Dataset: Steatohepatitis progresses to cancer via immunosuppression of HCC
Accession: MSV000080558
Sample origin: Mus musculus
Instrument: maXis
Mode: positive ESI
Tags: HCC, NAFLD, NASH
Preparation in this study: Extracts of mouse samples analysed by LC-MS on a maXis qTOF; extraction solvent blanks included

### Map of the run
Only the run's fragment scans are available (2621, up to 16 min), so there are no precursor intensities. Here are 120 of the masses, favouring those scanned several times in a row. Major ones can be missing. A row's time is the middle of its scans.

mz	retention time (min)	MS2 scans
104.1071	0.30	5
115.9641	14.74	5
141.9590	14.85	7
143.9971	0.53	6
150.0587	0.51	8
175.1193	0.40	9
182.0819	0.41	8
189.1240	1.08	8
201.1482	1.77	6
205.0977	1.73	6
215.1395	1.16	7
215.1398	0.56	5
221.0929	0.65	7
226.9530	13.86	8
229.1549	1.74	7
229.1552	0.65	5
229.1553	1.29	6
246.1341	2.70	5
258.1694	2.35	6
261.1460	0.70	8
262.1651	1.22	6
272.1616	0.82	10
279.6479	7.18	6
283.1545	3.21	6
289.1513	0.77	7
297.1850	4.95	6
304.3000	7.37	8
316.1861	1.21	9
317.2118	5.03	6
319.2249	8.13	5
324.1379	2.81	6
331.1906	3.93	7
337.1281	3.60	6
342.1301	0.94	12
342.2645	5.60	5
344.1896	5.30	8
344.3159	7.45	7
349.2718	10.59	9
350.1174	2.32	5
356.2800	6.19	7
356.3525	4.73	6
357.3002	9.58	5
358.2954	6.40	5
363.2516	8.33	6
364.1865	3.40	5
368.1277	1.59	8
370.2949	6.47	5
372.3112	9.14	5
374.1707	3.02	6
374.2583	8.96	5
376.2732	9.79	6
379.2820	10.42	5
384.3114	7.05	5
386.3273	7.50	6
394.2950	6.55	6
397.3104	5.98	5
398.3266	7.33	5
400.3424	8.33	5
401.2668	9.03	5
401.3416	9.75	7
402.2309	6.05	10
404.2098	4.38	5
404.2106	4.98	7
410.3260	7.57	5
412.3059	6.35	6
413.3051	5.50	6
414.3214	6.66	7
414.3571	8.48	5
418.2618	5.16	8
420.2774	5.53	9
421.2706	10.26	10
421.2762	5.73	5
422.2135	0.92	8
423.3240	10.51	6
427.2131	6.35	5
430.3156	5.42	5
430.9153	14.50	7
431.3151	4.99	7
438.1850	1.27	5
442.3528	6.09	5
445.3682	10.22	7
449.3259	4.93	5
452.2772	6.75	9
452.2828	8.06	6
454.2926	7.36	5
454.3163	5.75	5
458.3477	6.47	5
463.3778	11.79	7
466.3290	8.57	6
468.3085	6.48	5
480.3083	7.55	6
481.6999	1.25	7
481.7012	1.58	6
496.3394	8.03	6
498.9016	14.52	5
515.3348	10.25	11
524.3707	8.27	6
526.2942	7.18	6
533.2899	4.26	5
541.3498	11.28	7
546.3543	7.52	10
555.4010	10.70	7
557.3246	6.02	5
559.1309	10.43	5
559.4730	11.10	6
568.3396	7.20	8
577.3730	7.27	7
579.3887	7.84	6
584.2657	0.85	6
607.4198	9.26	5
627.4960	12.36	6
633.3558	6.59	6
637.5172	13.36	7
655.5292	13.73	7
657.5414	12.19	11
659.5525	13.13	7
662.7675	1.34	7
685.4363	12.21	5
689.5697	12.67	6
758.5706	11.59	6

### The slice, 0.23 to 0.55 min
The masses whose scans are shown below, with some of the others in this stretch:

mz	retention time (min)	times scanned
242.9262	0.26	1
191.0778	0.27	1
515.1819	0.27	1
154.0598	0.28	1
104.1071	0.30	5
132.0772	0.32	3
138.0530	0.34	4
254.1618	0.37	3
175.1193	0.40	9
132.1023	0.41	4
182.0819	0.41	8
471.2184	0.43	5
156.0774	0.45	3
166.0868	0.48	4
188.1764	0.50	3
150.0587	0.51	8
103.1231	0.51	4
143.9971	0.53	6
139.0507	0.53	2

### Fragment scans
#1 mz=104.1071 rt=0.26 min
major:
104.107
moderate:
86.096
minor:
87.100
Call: Ion formula C5H14NO+; adduct and structure open. Estimated probability 1.00.
Peaks: 104.107 = precursor; 86.096 = C5H12N+ loss of H2O

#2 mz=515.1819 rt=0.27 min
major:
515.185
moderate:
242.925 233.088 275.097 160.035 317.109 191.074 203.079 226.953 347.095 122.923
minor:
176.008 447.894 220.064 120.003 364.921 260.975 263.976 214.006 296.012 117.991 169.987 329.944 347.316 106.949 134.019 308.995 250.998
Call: Losses from the precursor: C12H20O10 to 191.074. Formula candidates: C24H33ClKN4O4+ 0.36. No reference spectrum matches.

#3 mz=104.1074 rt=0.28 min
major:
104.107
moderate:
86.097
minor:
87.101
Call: Ion formula C5H14NO+; adduct and structure open. Estimated probability 1.00.
Peaks: 104.107 = precursor; 86.097 = C5H12N+ loss of H2O

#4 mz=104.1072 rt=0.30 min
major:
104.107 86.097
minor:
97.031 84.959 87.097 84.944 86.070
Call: Ion formula C5H14NO+; adduct and structure open. Estimated probability 1.00.
Peaks: 104.107 = precursor; 86.097 = C5H12N+ loss of H2O

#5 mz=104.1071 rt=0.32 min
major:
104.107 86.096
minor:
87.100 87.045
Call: Ion formula C5H14NO+; adduct and structure open. Estimated probability 1.00.
Peaks: 104.107 = precursor; 86.096 = C5H12N+ loss of H2O

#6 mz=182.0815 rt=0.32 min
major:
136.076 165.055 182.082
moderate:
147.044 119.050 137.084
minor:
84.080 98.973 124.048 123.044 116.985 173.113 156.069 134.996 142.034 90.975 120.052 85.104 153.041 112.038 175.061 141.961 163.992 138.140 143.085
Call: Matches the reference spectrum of Tyrosine. Formula C9H11NO3, ion [M+H]+, structure c1cc(CC(N)C(=O)O)ccc1O. Stereochemistry is not determined. Class: Organic acids and derivatives > Carboxylic acids and derivatives.
Peaks: 182.082 = precursor; 165.055 = C9H9O3+ loss of NH3; 147.044 = C9H7O2+ loss of H2O + NH3; 136.076 = C8H10NO+ loss of CH2O2; 123.044 = C7H7O2+ loss of C2H5NO; 119.050 = C8H7O+ loss of CH5NO2

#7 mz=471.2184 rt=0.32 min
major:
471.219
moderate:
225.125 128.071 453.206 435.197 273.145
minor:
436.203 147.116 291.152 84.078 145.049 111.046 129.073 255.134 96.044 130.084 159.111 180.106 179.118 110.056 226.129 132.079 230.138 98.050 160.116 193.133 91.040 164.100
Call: Ion formula C18H35N2O12+; adduct and structure open. Estimated probability 0.98.
Peaks: 471.219 = precursor; 453.206 = C18H33N2O11+ loss of H2O; 435.197 = C18H31N2O10+ loss of 2 H2O; 291.152 = C12H23N2O6+; 273.145 = C12H21N2O5+; 255.134 = C12H19N2O4+; 230.138 = C11H20NO4+; 193.133 = C11H17N2O+; 179.118 = C10H15N2O+; 147.116 = C11H15+; 145.049 = C6H9O4+; 128.071 = C6H10NO2+; 96.044 = C5H6NO+; 91.040 = C3H7O3+

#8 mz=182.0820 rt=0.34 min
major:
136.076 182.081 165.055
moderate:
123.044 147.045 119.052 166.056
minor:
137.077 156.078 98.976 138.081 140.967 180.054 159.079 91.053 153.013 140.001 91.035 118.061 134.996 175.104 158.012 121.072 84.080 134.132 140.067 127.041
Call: C9H11NO3, seen as [M+H]+. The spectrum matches Tyrosine, NC(Cc1ccc(O)cc1)C(=O)O (MSI level 2). Stereochemistry is not determined. Class: Carboxylic acids and derivatives.
Peaks: 182.081 = precursor; 165.055 = C9H9O3+ loss of NH3; 147.045 = C9H7O2+ loss of H2O + NH3; 136.076 = C8H10NO+ loss of CH2O2; 123.044 = C7H7O2+ loss of C2H5NO; 91.053 = C7H7+ loss of C2H5NO3

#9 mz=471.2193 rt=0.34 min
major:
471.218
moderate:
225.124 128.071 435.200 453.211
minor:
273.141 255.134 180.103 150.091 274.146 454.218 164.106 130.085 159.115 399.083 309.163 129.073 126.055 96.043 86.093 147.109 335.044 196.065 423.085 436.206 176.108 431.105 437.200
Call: Ion formula C18H35N2O12+; adduct and structure open. Estimated probability 0.98.
Peaks: 471.218 = precursor; 453.211 = C18H33N2O11+ loss of H2O; 435.200 = C18H31N2O10+ loss of 2 H2O; 309.163 = C12H25N2O7+; 255.134 = C12H19N2O4+; 225.124 = C11H17N2O3+; 180.103 = C10H14NO2+; 176.108 = C11H14NO+; 164.106 = C10H14NO+; 159.115 = C12H15+; 150.091 = C9H12NO+; 130.085 = C6H12NO2+; 128.071 = C6H10NO2+; 126.055 = C6H8NO2+; 96.043 = C5H6NO+

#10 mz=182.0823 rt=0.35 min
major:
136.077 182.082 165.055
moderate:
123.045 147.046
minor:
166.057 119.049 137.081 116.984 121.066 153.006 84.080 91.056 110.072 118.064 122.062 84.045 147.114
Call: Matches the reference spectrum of Tyrosine. Formula C9H11NO3, ion [M+H]+, structure NC(Cc1ccc(O)cc1)C(=O)O. Regioisomers cannot be ruled out by MS2. Compound class: Organic acids and derivatives > Carboxylic acids and derivatives.
Peaks: 182.082 = precursor; 165.055 = C9H9O3+ loss of NH3; 136.077 = C8H10NO+ loss of CH2O2; 123.045 = C7H7O2+ loss of C2H5NO; 121.066 = C8H9O+ loss of CH3NO2; 119.049 = C8H7O+ loss of CH5NO2; 91.056 = C7H7+ loss of C2H5NO3

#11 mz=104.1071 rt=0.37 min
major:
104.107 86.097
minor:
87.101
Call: Ion formula C5H14NO+; adduct and structure open. Estimated probability 1.00.
Peaks: 104.107 = precursor; 86.097 = C5H12N+ loss of H2O

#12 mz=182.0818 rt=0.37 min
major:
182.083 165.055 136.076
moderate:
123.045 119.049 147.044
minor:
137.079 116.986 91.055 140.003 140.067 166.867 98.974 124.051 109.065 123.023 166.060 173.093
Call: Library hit: Tyrosine; C9H11NO3; [M+H]+; NC(Cc1ccc(O)cc1)C(=O)O. Class: Organic acids and derivatives / Carboxylic acids and derivatives.
Peaks: 182.083 = precursor; 165.055 = C9H9O3+ loss of NH3; 147.044 = C9H7O2+ loss of H2O + NH3; 136.076 = C8H10NO+ loss of CH2O2; 123.045 = C7H7O2+ loss of C2H5NO; 119.049 = C8H7O+ loss of CH5NO2

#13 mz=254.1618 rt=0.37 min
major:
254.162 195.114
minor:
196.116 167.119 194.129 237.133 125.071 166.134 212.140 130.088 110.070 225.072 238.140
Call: Ion C11H20N5O2+, likely [M+H]+ of C11H19N5O2; structure open. Estimated probability 0.94. Class: Carboxylic acids and derivatives.
Possible structures for C11H19N5O2 [M+H]+ (probability): Verpacamide A, NC(N)=NCCCC1NC(=O)C2CCCN2C1=O (0.35); something else (0.65)
Peaks: 254.162 = precursor; 237.133 = C11H17N4O2+ loss of NH3; 195.114 = C10H15N2O2+ loss of CH5N3; 194.129 = C10H16N3O+ loss of CH4N2O; 167.119 = C9H15N2O+ loss of C2H5N3O; 125.071 = C6H9N2O+

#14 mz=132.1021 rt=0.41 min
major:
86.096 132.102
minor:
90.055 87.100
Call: Ion C6H14NO2+, likely [M+H]+ of C6H13NO2; structure open. Estimated probability 0.99. Class: Carboxylic acids and derivatives.
Possible structures for C6H13NO2 [M+H]+ (probability): 2-(propylamino)propanoic acid, CCCNC(C)C(=O)O (0.05); Leucine, CC(C)CC(N)C(=O)O (0.05); something else (0.90)
Peaks: 132.102 = precursor; 90.055 = C3H8NO2+ loss of C3H6; 86.096 = C5H12N+ loss of CH2O2

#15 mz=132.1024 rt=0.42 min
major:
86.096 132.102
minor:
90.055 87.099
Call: Ion C6H14NO2+, likely [M+H]+ of C6H13NO2; structure open. Estimated probability 0.99. Class: Carboxylic acids and derivatives.
Possible structures for C6H13NO2 [M+H]+ (probability): 2-(propylamino)propanoic acid, CCCNC(C)C(=O)O (0.05); Leucine, CC(C)CC(N)C(=O)O (0.05); something else (0.90)
Peaks: 132.102 = precursor; 90.055 = C3H8NO2+ loss of C3H6; 86.096 = C5H12N+ loss of CH2O2

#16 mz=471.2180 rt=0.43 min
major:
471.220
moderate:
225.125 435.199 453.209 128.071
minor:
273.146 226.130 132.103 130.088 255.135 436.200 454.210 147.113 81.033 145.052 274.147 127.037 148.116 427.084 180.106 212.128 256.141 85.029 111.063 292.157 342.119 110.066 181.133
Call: Ion formula C18H35N2O12+; adduct and structure open. Estimated probability 0.99.
Peaks: 471.220 = precursor; 453.209 = C18H33N2O11+ loss of H2O; 435.199 = C18H31N2O10+ loss of 2 H2O; 342.119 = C15H20NO8+; 292.157 = C16H22NO4+; 225.125 = C11H17N2O3+; 212.128 = C11H18NO3+; 181.133 = C10H17N2O+; 147.113 = C6H15N2O2+; 132.103 = C6H14NO2+; 128.071 = C6H10NO2+; 127.037 = C6H7O3+; 85.029 = C4H5O2+; 81.033 = C5H5O+

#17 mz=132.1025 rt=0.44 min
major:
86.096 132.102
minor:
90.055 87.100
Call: Ion C6H14NO2+, likely [M+H]+ of C6H13NO2; structure open. Estimated probability 0.99. Class: Carboxylic acids and derivatives.
Possible structures for C6H13NO2 [M+H]+ (probability): 2-(propylamino)propanoic acid, CCCNC(C)C(=O)O (0.05); Leucine, CC(C)CC(N)C(=O)O (0.05); something else (0.90)
Peaks: 132.102 = precursor; 90.055 = C3H8NO2+ loss of C3H6; 86.096 = C5H12N+ loss of CH2O2

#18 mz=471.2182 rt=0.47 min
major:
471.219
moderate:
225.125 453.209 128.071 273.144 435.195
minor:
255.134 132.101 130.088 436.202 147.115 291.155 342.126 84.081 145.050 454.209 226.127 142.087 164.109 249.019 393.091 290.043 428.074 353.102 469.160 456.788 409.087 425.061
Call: Ion formula C18H35N2O12+; adduct and structure open. Estimated probability 0.99.
Peaks: 471.219 = precursor; 453.209 = C18H33N2O11+ loss of H2O; 435.195 = C18H31N2O10+ loss of 2 H2O; 291.155 = C12H23N2O6+; 273.144 = C12H21N2O5+; 255.134 = C12H19N2O4+; 164.109 = C10H14NO+; 145.050 = C6H9O4+; 142.087 = C7H12NO2+; 132.101 = C6H14NO2+; 128.071 = C6H10NO2+; 84.081 = C5H10N+

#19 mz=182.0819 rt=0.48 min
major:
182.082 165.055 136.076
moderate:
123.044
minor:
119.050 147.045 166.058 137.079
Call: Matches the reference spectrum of Tyrosine. Formula C9H11NO3, ion [M+H]+, structure NC(Cc1ccc(O)cc1)C(=O)O. No standard was run, so an isomer is possible. Class: Organic acids and derivatives > Carboxylic acids and derivatives.
Peaks: 182.082 = precursor; 165.055 = C9H9O3+ loss of NH3; 147.045 = C9H7O2+ loss of H2O + NH3; 136.076 = C8H10NO+ loss of CH2O2; 123.044 = C7H7O2+ loss of C2H5NO; 119.050 = C8H7O+ loss of CH5NO2

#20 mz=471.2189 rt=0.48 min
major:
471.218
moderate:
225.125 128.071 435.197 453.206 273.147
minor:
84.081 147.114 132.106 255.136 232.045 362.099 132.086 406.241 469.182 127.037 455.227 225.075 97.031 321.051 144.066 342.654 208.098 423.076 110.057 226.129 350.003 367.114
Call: Ion formula C18H35N2O12+; adduct and structure open. Estimated probability 0.99.
Peaks: 471.218 = precursor; 453.206 = C18H33N2O11+ loss of H2O; 435.197 = C18H31N2O10+ loss of 2 H2O; 232.045 = C8H10NO7+; 225.075 = C11H13O5+; 208.098 = C11H14NO3+; 147.114 = C6H15N2O2+; 144.066 = C6H10NO3+; 128.071 = C6H10NO2+; 127.037 = C6H7O3+; 84.081 = C5H10N+

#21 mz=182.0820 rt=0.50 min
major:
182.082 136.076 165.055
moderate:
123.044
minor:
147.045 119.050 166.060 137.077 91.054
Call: Putatively Tyrosine (C9H11NO3, [M+H]+): NC(Cc1ccc(O)cc1)C(=O)O. Compound class: Carboxylic acids and derivatives.
Peaks: 182.082 = precursor; 165.055 = C9H9O3+ loss of NH3; 147.045 = C9H7O2+ loss of H2O + NH3; 136.076 = C8H10NO+ loss of CH2O2; 123.044 = C7H7O2+ loss of C2H5NO; 119.050 = C8H7O+ loss of CH5NO2; 91.054 = C7H7+ loss of C2H5NO3

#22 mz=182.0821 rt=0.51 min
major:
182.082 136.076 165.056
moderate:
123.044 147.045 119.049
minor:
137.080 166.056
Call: [M+H]+ of Tyrosine (C9H11NO3); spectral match. NC(Cc1ccc(O)cc1)C(=O)O A positional isomer or stereoisomer could give the same spectrum. (Carboxylic acids and derivatives).
Peaks: 182.082 = precursor; 165.056 = C9H9O3+ loss of NH3; 147.045 = C9H7O2+ loss of H2O + NH3; 136.076 = C8H10NO+ loss of CH2O2; 123.044 = C7H7O2+ loss of C2H5NO; 119.049 = C8H7O+ loss of CH5NO2

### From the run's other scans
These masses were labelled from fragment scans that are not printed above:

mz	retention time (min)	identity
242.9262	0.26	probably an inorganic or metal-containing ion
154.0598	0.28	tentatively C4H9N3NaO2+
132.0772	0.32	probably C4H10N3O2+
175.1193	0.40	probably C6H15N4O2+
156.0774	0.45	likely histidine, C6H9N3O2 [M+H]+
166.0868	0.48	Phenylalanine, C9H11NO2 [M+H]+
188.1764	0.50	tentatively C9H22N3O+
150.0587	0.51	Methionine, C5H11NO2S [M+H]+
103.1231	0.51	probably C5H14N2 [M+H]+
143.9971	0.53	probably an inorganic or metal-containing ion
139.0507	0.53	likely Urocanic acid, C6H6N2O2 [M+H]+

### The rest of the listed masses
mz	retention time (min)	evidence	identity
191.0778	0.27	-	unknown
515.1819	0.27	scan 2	unknown
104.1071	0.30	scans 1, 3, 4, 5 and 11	C5H14NO+
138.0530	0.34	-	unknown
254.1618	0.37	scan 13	probably C11H19N5O2 [M+H]+
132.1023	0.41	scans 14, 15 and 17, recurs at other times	probably C6H13NO2 [M+H]+ (perhaps background, or a peak's tail)
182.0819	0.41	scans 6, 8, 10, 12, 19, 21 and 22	putatively Tyrosine, C9H11NO3 [M+H]+
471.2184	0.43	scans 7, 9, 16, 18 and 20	C18H35N2O12+